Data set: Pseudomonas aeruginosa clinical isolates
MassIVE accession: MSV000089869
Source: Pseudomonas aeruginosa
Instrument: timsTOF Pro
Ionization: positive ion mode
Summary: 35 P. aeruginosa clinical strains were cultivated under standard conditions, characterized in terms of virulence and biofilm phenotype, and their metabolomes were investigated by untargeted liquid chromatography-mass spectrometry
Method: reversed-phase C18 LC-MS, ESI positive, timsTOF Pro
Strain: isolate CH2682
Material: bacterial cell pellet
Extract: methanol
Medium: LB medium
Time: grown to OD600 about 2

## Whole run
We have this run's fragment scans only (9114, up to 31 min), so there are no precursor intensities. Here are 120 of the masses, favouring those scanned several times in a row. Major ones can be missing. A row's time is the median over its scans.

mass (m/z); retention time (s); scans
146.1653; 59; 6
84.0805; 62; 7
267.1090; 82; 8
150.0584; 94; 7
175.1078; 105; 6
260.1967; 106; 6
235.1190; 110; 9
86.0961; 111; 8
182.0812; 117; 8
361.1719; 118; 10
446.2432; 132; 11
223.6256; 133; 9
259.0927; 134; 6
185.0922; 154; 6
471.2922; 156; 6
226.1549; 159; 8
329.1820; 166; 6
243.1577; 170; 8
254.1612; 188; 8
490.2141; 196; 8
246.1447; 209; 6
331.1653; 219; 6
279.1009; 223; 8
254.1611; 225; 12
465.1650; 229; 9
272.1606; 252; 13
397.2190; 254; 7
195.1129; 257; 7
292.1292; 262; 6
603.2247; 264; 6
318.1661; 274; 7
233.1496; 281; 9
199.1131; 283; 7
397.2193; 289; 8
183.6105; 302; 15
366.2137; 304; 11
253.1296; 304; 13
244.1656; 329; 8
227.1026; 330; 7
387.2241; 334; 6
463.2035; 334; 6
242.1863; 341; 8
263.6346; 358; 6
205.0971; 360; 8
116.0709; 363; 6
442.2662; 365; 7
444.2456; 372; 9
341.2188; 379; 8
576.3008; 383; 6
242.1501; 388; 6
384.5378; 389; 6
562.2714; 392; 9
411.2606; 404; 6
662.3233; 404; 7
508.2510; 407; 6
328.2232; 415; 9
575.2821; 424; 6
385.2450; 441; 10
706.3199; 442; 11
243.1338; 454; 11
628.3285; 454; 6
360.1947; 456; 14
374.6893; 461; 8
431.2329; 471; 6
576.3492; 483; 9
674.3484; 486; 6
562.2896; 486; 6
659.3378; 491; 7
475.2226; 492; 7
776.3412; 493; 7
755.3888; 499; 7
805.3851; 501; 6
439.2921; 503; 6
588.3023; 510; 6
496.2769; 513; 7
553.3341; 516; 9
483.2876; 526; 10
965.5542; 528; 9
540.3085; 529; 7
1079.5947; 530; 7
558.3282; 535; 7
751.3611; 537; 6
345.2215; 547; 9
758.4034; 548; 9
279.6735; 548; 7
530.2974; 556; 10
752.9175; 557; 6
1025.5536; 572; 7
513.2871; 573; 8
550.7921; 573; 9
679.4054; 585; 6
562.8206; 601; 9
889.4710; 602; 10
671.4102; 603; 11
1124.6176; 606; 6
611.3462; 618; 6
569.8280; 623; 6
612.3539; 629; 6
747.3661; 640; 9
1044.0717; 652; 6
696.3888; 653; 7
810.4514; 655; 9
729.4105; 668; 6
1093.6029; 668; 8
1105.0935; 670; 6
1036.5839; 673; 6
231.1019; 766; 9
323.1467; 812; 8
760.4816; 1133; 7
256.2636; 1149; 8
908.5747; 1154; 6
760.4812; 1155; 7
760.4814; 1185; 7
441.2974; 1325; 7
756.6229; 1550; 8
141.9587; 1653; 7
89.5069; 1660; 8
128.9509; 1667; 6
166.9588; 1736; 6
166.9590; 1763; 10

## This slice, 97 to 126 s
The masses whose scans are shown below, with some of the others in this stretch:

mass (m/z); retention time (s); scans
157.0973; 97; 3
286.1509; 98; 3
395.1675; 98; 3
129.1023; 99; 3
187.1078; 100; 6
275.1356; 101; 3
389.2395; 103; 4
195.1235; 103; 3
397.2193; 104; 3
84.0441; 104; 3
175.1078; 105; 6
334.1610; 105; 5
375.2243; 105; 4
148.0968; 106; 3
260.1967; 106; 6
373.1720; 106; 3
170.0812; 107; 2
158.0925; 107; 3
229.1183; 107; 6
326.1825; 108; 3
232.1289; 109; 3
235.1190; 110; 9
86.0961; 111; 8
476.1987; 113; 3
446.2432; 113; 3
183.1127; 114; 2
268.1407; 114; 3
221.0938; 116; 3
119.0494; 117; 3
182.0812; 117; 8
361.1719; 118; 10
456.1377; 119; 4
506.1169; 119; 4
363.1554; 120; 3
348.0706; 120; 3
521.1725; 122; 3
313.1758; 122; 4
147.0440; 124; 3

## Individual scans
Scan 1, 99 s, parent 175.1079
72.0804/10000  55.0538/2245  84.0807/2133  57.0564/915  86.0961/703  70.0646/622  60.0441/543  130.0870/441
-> [M+H]+ of C7H14N2O3; a weak lead is Gly-Val, CC(C)C(NC(=O)CN)C(=O)O or something close to it.
Assigned peaks:
m/z 130.0870 C6H12NO2+ loss of CH3NO
m/z 86.0961 C5H12N+ loss of C2H3NO3
m/z 84.0807 C5H10N+ loss of C2H5NO3
m/z 72.0804 C4H10N+
m/z 70.0646 C4H8N+
m/z 60.0441 C2H6NO+
m/z 55.0538 C4H7+

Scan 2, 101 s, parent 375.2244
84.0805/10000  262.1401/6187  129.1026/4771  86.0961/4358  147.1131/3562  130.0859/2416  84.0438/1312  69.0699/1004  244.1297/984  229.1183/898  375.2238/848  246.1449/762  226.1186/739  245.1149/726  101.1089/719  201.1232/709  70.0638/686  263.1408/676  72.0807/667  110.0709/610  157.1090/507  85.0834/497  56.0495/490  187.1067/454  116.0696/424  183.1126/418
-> Likely formula C16H30N4O6 ([M+H]+, ion C16H31N4O6+).
Possible structures for C16H30N4O6 [M+H]+ (probability):
isoleucylaspartyllysine, CCC(C)C(N)C(=O)NC(CC(=O)O)C(=O)NC(CCCCN)C(=O)O: 0.24
leucylaspartyllysine, CC(C)CC(N)C(=O)NC(CC(=O)O)C(=O)NC(CCCCN)C(=O)O: 0.07
none of these: 0.69
Assigned peaks:
m/z 375.2238 precursor
m/z 262.1401 C10H20N3O5+
m/z 246.1449 C10H20N3O4+
m/z 244.1297 C10H18N3O4+
m/z 229.1183 C10H17N2O4+
m/z 226.1186 C10H16N3O3+
m/z 201.1232 C9H17N2O3+
m/z 183.1126 C9H15N2O2+
m/z 157.1090 C6H13N4O+
m/z 147.1131 C6H15N2O2+
m/z 130.0859 C6H12NO2+
m/z 129.1026 C6H13N2O+
m/z 110.0709 C5H8N3+
m/z 86.0961 C5H12N+
m/z 84.0805 C5H10N+
m/z 84.0438 C4H6NO+
m/z 72.0807 C4H10N+
m/z 69.0699 C5H9+
m/z 56.0495 C3H6N+

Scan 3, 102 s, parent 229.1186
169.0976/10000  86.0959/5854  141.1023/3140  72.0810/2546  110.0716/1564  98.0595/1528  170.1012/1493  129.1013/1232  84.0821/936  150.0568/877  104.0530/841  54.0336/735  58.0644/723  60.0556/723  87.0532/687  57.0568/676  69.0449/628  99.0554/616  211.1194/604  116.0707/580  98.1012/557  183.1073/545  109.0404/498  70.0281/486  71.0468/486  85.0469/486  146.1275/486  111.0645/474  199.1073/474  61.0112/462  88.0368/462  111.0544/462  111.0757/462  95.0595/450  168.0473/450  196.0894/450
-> Tentative composition C10H17N2O4+.
Possible structures for C10H16N2O4 [M+H]+ (probability):
CC(C)CC1NC(=O)C(CC(=O)O)NC1=O: 0.09
COC(=O)C(C)N1C(=O)NC(C(C)C)C1=O: 0.04
none of these: 0.87
Assigned peaks:
m/z 199.1073 C9H15N2O3+ loss of CH2O
m/z 169.0976 C8H13N2O2+ loss of C2H4O2
m/z 141.1023 C7H13N2O+ loss of C3H4O3
m/z 116.0707 C5H10NO2+
m/z 111.0544 C5H7N2O+
m/z 109.0404 C5H5N2O+
m/z 99.0554 C4H7N2O+
m/z 98.0595 C5H8NO+
m/z 95.0595 C5H7N2+
m/z 86.0959 C5H12N+
m/z 72.0810 C4H10N+
m/z 70.0281 C3H4NO+
m/z 69.0449 C3H5N2+
m/z 58.0644 C3H8N+
m/z 54.0336 C3H4N+

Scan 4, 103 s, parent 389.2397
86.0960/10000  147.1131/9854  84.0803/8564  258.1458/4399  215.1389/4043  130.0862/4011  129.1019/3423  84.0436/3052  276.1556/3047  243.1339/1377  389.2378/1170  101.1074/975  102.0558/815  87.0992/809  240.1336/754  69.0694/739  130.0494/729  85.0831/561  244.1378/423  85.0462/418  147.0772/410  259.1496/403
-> [M+H]+ of C17H32N4O6; a weak lead is glutamylleucyllysine, CC(C)CC(NC(=O)C(N)CCC(=O)O)C(=O)NC(CCCCN)C(=O)O or something close to it. Class: Polypeptides.
Possible structures for C17H32N4O6 [M+H]+ (probability):
glutamylleucyllysine, CC(C)CC(NC(=O)C(N)CCC(=O)O)C(=O)NC(CCCCN)C(=O)O: 0.21
leucylglutamyllysine, CC(C)CC(N)C(=O)NC(CCC(=O)O)C(=O)NC(CCCCN)C(=O)O: 0.09
glutamylisoleucyllysine, CCC(C)C(NC(=O)C(N)CCC(=O)O)C(=O)NC(CCCCN)C(=O)O: 0.06
IEK, CCC(C)C(N)C(=O)NC(CCC(=O)O)C(=O)NC(CCCCN)C(=O)O: 0.04
none of these: 0.60
Assigned peaks:
m/z 389.2378 precursor
m/z 276.1556 C11H22N3O5+
m/z 258.1458 C11H20N3O4+
m/z 243.1339 C11H19N2O4+
m/z 240.1336 C11H18N3O3+
m/z 215.1389 C10H19N2O3+
m/z 147.1131 C6H15N2O2+
m/z 147.0772 C5H11N2O3+
m/z 130.0862 C6H12NO2+
m/z 130.0494 C5H8NO3+
m/z 129.1019 C6H13N2O+
m/z 102.0558 C4H8NO2+
m/z 101.1074 C5H13N2+
m/z 86.0960 C5H12N+
m/z 84.0803 C5H10N+
m/z 84.0436 C4H6NO+
m/z 69.0694 C5H9+

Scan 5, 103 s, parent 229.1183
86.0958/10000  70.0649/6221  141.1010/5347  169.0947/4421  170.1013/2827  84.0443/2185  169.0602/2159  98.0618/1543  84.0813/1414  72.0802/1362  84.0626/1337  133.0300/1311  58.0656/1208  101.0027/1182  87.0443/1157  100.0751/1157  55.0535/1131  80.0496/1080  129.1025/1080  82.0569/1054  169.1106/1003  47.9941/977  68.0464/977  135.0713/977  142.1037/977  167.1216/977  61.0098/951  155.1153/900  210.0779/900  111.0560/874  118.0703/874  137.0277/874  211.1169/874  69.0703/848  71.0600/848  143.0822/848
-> Tentative composition C10H17N2O4+.
Assigned peaks:
m/z 169.0602 C7H9N2O3+ loss of C3H8O
m/z 143.0822 C6H11N2O2+ loss of C4H6O2
m/z 129.1025 C6H13N2O+
m/z 111.0560 C5H7N2O+
m/z 100.0751 C5H10NO+
m/z 87.0443 C4H7O2+
m/z 86.0958 C5H12N+
m/z 84.0813 C5H10N+
m/z 84.0443 C4H6NO+
m/z 80.0496 C5H6N+
m/z 72.0802 C4H10N+
m/z 71.0600 C3H7N2+
m/z 70.0649 C4H8N+
m/z 69.0703 C5H9+
m/z 58.0656 C3H8N+
m/z 55.0535 C4H7+

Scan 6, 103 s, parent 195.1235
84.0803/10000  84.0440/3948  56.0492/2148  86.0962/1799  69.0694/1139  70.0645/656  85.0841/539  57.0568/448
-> Low-mass fragments fit 86.0962 C5H12N+, 84.0803 C5H10N+, 84.0440 C4H6NO+, 56.0492 C3H6N+. Possible markers: 86.0962 (leucine or isoleucine immonium), 84.0803 (lysine or pipecolate immonium), 84.0440 (glutamate or glutamine fragment). Candidate ion formulas, none certain: C9H15N4O+, score 0.45.

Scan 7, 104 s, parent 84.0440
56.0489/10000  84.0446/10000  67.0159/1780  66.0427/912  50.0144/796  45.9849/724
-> The ion is C4H6NO+. May be an in-source fragment.
Assigned peaks:
m/z 84.0446 precursor
m/z 56.0489 C3H6N+ loss of CO

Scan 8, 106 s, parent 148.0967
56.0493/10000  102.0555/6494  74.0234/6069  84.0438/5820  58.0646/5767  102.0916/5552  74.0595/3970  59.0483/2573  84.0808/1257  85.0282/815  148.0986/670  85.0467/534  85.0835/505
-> The ion is C6H14NO3+. Class: Carboxylic acids and derivatives.
Assigned peaks:
m/z 148.0986 precursor
m/z 102.0916 C5H12NO+ loss of CH2O2
m/z 102.0555 C4H8NO2+ loss of C2H6O
m/z 85.0282 C4H5O2+
m/z 84.0808 C5H10N+ loss of CH2O2 + H2O
m/z 84.0438 C4H6NO+
m/z 74.0595 C3H8NO+ loss of C3H6O2
m/z 74.0234 C2H4NO2+ loss of C4H10O
m/z 59.0483 C3H7O+ loss of C3H7NO2
m/z 58.0646 C3H8N+ loss of C3H6O3
m/z 56.0493 C3H6N+ loss of C3H8O3

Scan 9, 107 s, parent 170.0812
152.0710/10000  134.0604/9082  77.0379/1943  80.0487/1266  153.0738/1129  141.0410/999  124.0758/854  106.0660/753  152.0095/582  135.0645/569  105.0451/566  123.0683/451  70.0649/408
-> Likely formula C8H11NO3 ([M+H]+, ion C8H12NO3+).
Possible structures for C8H11NO3 [M+H]+ (probability):
pyridoxine, Cc1ncc(CO)c(CO)c1O: 0.49
5,6-bis(hydroxymethyl)-2-methylpyridin-3-ol, Cc1nc(CO)c(CO)cc1O: 0.08
2,5-bis(hydroxymethyl)-4-methylpyridin-3-ol, Cc1c(CO)cnc(CO)c1O: 0.04
3,5-bis(hydroxymethyl)-6-methyl-1H-pyridin-2-one, Cc1[nH]c(=O)c(CO)cc1CO: 0.04
[4,5-bis(hydroxymethyl)-3-pyridinyl]methanol, OCc1cncc(CO)c1CO: 0.04
none of these: 0.31
Assigned peaks:
m/z 152.0710 C8H10NO2+ loss of H2O
m/z 134.0604 C8H8NO+ loss of 2 H2O
m/z 124.0758 C7H10NO+ loss of CH2O2
m/z 106.0660 C7H8N+ loss of CH2O2 + H2O
m/z 80.0487 C5H6N+ loss of C3H6O3
m/z 77.0379 C6H5+ loss of C2H7NO3
m/z 70.0649 C4H8N+

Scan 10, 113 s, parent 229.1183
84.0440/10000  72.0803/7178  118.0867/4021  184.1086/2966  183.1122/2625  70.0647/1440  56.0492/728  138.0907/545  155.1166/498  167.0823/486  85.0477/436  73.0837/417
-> The ion is C10H17N2O4+. Class: Carboxylic acids and derivatives.
Possible structures for C10H16N2O4 [M+H]+ (probability):
Pyroglutamylvaline, CC(C)C(NC(=O)C1CCC(=O)N1)C(=O)O: 0.29
3-(3,6-dioxo-5-propan-2-ylpiperazin-2-yl)propanoic acid, CC(C)C1NC(=O)C(CCC(=O)O)NC1=O: 0.07
none of these: 0.64
Assigned peaks:
m/z 183.1122 C9H15N2O2+ loss of CH2O2
m/z 167.0823 C8H11N2O2+ loss of C2H6O2
m/z 138.0907 C8H12NO+ loss of C2H5NO3
m/z 118.0867 C5H12NO2+
m/z 84.0440 C4H6NO+
m/z 72.0803 C4H10N+
m/z 70.0647 C4H8N+
m/z 56.0492 C3H6N+

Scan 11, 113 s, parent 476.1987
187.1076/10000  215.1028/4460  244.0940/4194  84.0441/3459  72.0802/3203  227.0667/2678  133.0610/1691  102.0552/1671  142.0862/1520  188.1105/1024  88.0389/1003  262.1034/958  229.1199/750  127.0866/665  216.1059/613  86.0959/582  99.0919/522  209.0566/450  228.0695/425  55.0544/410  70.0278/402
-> Likely formula C18H29N5O10 ([M+H]+, ion C18H30N5O10+). Class: Polypeptides.
Possible structures for C18H29N5O10 [M+H]+ (probability):
CC(C)C(NC(=O)C(N)CC(=O)O)C(=O)NC(CCC(=O)O)C(=O)NC(CC(N)=O)C(=O)O (in silico): 0.20
none of these: 0.80
Assigned peaks:
m/z 262.1034 C9H16N3O6+
m/z 227.0667 C9H11N2O5+
m/z 215.1028 C9H15N2O4+
m/z 209.0566 C9H9N2O4+
m/z 187.1076 C8H15N2O3+
m/z 142.0862 C7H12NO2+
m/z 133.0610 C4H9N2O3+
m/z 127.0866 C6H11N2O+
m/z 102.0552 C4H8NO2+
m/z 99.0919 C5H11N2+
m/z 88.0389 C3H6NO2+
m/z 86.0959 C5H12N+
m/z 84.0441 C4H6NO+
m/z 72.0802 C4H10N+
m/z 55.0544 C4H7+

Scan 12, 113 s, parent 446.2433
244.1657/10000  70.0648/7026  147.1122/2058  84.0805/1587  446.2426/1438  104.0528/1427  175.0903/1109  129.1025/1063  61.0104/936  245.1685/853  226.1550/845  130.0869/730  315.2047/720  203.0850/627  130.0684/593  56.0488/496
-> Likely formula C19H35N5O5S ([M+H]+, ion C19H36N5O5S+). Class: Polypeptides.
Possible structures for C19H35N5O5S [M+H]+ (probability):
CSCCC(N)C(=O)NC(C)C(=O)N1CCCC1C(=O)NC(CCCCN)C(=O)O (in silico): 0.23
none of these: 0.77
Assigned peaks:
m/z 446.2426 precursor
m/z 244.1657 C11H22N3O3+
m/z 226.1550 C11H20N3O2+
m/z 175.0903 C7H15N2OS+
m/z 147.1122 C6H15N2O2+
m/z 130.0869 C6H12NO2+
m/z 130.0684 C6H12NS+
m/z 129.1025 C6H13N2O+
m/z 104.0528 C4H10NS+
m/z 84.0805 C5H10N+
m/z 70.0648 C4H8N+
m/z 61.0104 C2H5S+
m/z 56.0488 C3H6N+

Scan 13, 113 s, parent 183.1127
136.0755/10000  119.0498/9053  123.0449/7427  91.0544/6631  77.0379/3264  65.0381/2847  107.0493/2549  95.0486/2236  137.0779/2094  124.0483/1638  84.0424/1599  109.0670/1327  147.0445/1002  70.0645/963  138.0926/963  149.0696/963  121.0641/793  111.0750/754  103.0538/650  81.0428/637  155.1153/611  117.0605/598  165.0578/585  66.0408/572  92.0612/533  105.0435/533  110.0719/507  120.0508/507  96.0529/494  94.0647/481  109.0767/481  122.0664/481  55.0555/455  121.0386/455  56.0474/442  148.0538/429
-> The ion is C9H15N2O2+. May be an in-source fragment.
Assigned peaks:
m/z 136.0755 C8H10NO+ loss of CH5NO
m/z 123.0449 C7H7O2+ loss of C2H8N2
m/z 121.0641 C8H9O+ loss of CH6N2O
m/z 119.0498 C8H7O+
m/z 109.0767 C6H9N2+ loss of C3H6O2
m/z 107.0493 C7H7O+ loss of C2H8N2O
m/z 103.0538 C8H7+
m/z 95.0486 C6H7O+ loss of C3H8N2O
m/z 94.0647 C6H8N+ loss of C3H7NO2
m/z 91.0544 C7H7+ loss of C2H8N2O2
m/z 77.0379 C6H5+
m/z 70.0645 C4H8N+
m/z 65.0381 C5H5+

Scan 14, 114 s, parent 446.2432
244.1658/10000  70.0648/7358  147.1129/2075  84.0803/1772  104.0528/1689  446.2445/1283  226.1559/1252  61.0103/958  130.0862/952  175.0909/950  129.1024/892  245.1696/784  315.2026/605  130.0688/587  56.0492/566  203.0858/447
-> Likely formula C19H35N5O5S ([M+H]+, ion C19H36N5O5S+). Class: Polypeptides.
Possible structures for C19H35N5O5S [M+H]+ (probability):
CSCCC(N)C(=O)NC(C)C(=O)N1CCCC1C(=O)NC(CCCCN)C(=O)O (in silico): 0.23
none of these: 0.77
Assigned peaks:
m/z 446.2445 precursor
m/z 315.2026 C14H27N4O4+
m/z 244.1658 C11H22N3O3+
m/z 226.1559 C11H20N3O2+
m/z 175.0909 C7H15N2OS+
m/z 147.1129 C6H15N2O2+
m/z 130.0862 C6H12NO2+
m/z 130.0688 C6H12NS+
m/z 129.1024 C6H13N2O+
m/z 104.0528 C4H10NS+
m/z 84.0803 C5H10N+
m/z 70.0648 C4H8N+
m/z 61.0103 C2H5S+
m/z 56.0492 C3H6N+

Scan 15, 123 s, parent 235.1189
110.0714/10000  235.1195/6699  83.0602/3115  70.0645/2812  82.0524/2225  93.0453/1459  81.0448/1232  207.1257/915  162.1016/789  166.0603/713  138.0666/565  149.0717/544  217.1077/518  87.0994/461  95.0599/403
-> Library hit: Cyclo(his-pro); C11H14N4O2; [M+H]+; C1CC2C(=O)NC(Cc3cnc[nH]3)C(=O)N2C1.
Assigned peaks:
m/z 235.1195 precursor
m/z 217.1077 C11H13N4O+ loss of H2O
m/z 166.0603 C7H8N3O2+ loss of C4H7N
m/z 149.0717 C8H9N2O+ loss of C3H6N2O
m/z 138.0666 C6H8N3O+ loss of C5H7NO
m/z 110.0714 C5H8N3+
m/z 95.0599 C5H7N2+
m/z 93.0453 C5H5N2+
m/z 83.0602 C4H7N2+
m/z 81.0448 C4H5N2+
m/z 70.0645 C4H8N+

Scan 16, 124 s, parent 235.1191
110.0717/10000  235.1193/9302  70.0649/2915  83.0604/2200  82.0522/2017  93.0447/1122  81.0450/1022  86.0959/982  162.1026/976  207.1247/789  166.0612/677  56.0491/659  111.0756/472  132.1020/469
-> Putatively Cyclo(his-pro) (C11H14N4O2, [M+H]+): C1CCC2C(=O)NC(Cc3cnc[nH]3)C(=O)N12. Belongs to Carboxylic acids and derivatives.
Assigned peaks:
m/z 235.1193 precursor
m/z 207.1247 C10H15N4O+ loss of CO
m/z 166.0612 C7H8N3O2+ loss of C4H7N
m/z 162.1026 C9H12N3+ loss of C2H3NO2
m/z 110.0717 C5H8N3+
m/z 93.0447 C5H5N2+
m/z 83.0604 C4H7N2+
m/z 81.0450 C4H5N2+
m/z 70.0649 C4H8N+
m/z 56.0491 C3H6N+

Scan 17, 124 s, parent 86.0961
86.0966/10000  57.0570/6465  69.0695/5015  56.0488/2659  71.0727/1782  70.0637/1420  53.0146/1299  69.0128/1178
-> The ion is C5H12N+. May be an in-source fragment.
Assigned peaks:
m/z 86.0966 precursor
m/z 69.0695 C5H9+ loss of NH3
m/z 56.0488 C3H6N+ loss of C2H6

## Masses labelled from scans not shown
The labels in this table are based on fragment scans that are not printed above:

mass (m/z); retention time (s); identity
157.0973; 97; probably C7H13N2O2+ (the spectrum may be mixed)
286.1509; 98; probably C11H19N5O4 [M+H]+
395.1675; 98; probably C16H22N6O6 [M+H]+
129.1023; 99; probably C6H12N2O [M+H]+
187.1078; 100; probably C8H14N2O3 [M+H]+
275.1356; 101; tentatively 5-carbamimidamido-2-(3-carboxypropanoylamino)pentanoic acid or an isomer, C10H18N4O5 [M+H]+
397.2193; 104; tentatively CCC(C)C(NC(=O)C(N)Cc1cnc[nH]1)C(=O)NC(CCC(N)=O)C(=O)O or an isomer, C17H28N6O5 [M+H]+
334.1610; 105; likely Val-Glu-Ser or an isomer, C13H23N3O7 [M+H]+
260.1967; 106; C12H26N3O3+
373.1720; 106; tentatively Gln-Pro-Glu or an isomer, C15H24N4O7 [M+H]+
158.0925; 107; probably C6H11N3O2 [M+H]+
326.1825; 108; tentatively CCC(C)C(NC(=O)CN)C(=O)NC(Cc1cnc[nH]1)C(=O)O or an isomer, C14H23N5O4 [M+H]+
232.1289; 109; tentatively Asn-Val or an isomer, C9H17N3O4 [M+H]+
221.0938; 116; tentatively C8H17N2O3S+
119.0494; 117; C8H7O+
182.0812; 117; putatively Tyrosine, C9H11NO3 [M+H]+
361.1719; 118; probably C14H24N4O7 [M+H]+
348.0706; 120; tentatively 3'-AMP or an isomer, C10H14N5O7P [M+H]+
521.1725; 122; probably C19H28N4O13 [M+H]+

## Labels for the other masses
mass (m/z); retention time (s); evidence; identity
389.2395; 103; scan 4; tentatively glutamylleucyllysine or an isomer, C17H32N4O6 [M+H]+
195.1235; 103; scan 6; unknown
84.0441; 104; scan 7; probably C4H6NO+
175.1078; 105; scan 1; tentatively Gly-Val or an isomer, C7H14N2O3 [M+H]+
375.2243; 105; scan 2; probably C16H30N4O6 [M+H]+
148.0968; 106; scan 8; C6H14NO3+
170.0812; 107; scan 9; probably C8H11NO3 [M+H]+
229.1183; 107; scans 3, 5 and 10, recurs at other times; tentatively C10H17N2O4+ (perhaps background, or a peak's tail)
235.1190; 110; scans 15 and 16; putatively Cyclo(his-pro), C11H14N4O2 [M+H]+
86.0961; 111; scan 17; C5H12N+
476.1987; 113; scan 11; probably C18H29N5O10 [M+H]+
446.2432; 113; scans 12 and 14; probably C19H35N5O5S [M+H]+
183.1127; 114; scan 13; C9H15N2O2+
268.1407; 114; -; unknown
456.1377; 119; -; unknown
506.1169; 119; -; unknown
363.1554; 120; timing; probably [2M+H]+ of the molecule that gives 182.0812 (putatively Tyrosine)
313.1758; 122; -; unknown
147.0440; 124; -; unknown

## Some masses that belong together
- At 117 s, 2 masses probably come from one molecule, putatively Tyrosine (C9H11NO3): 182.0812 [M+H]+ and 363.1554 [2M+H]+.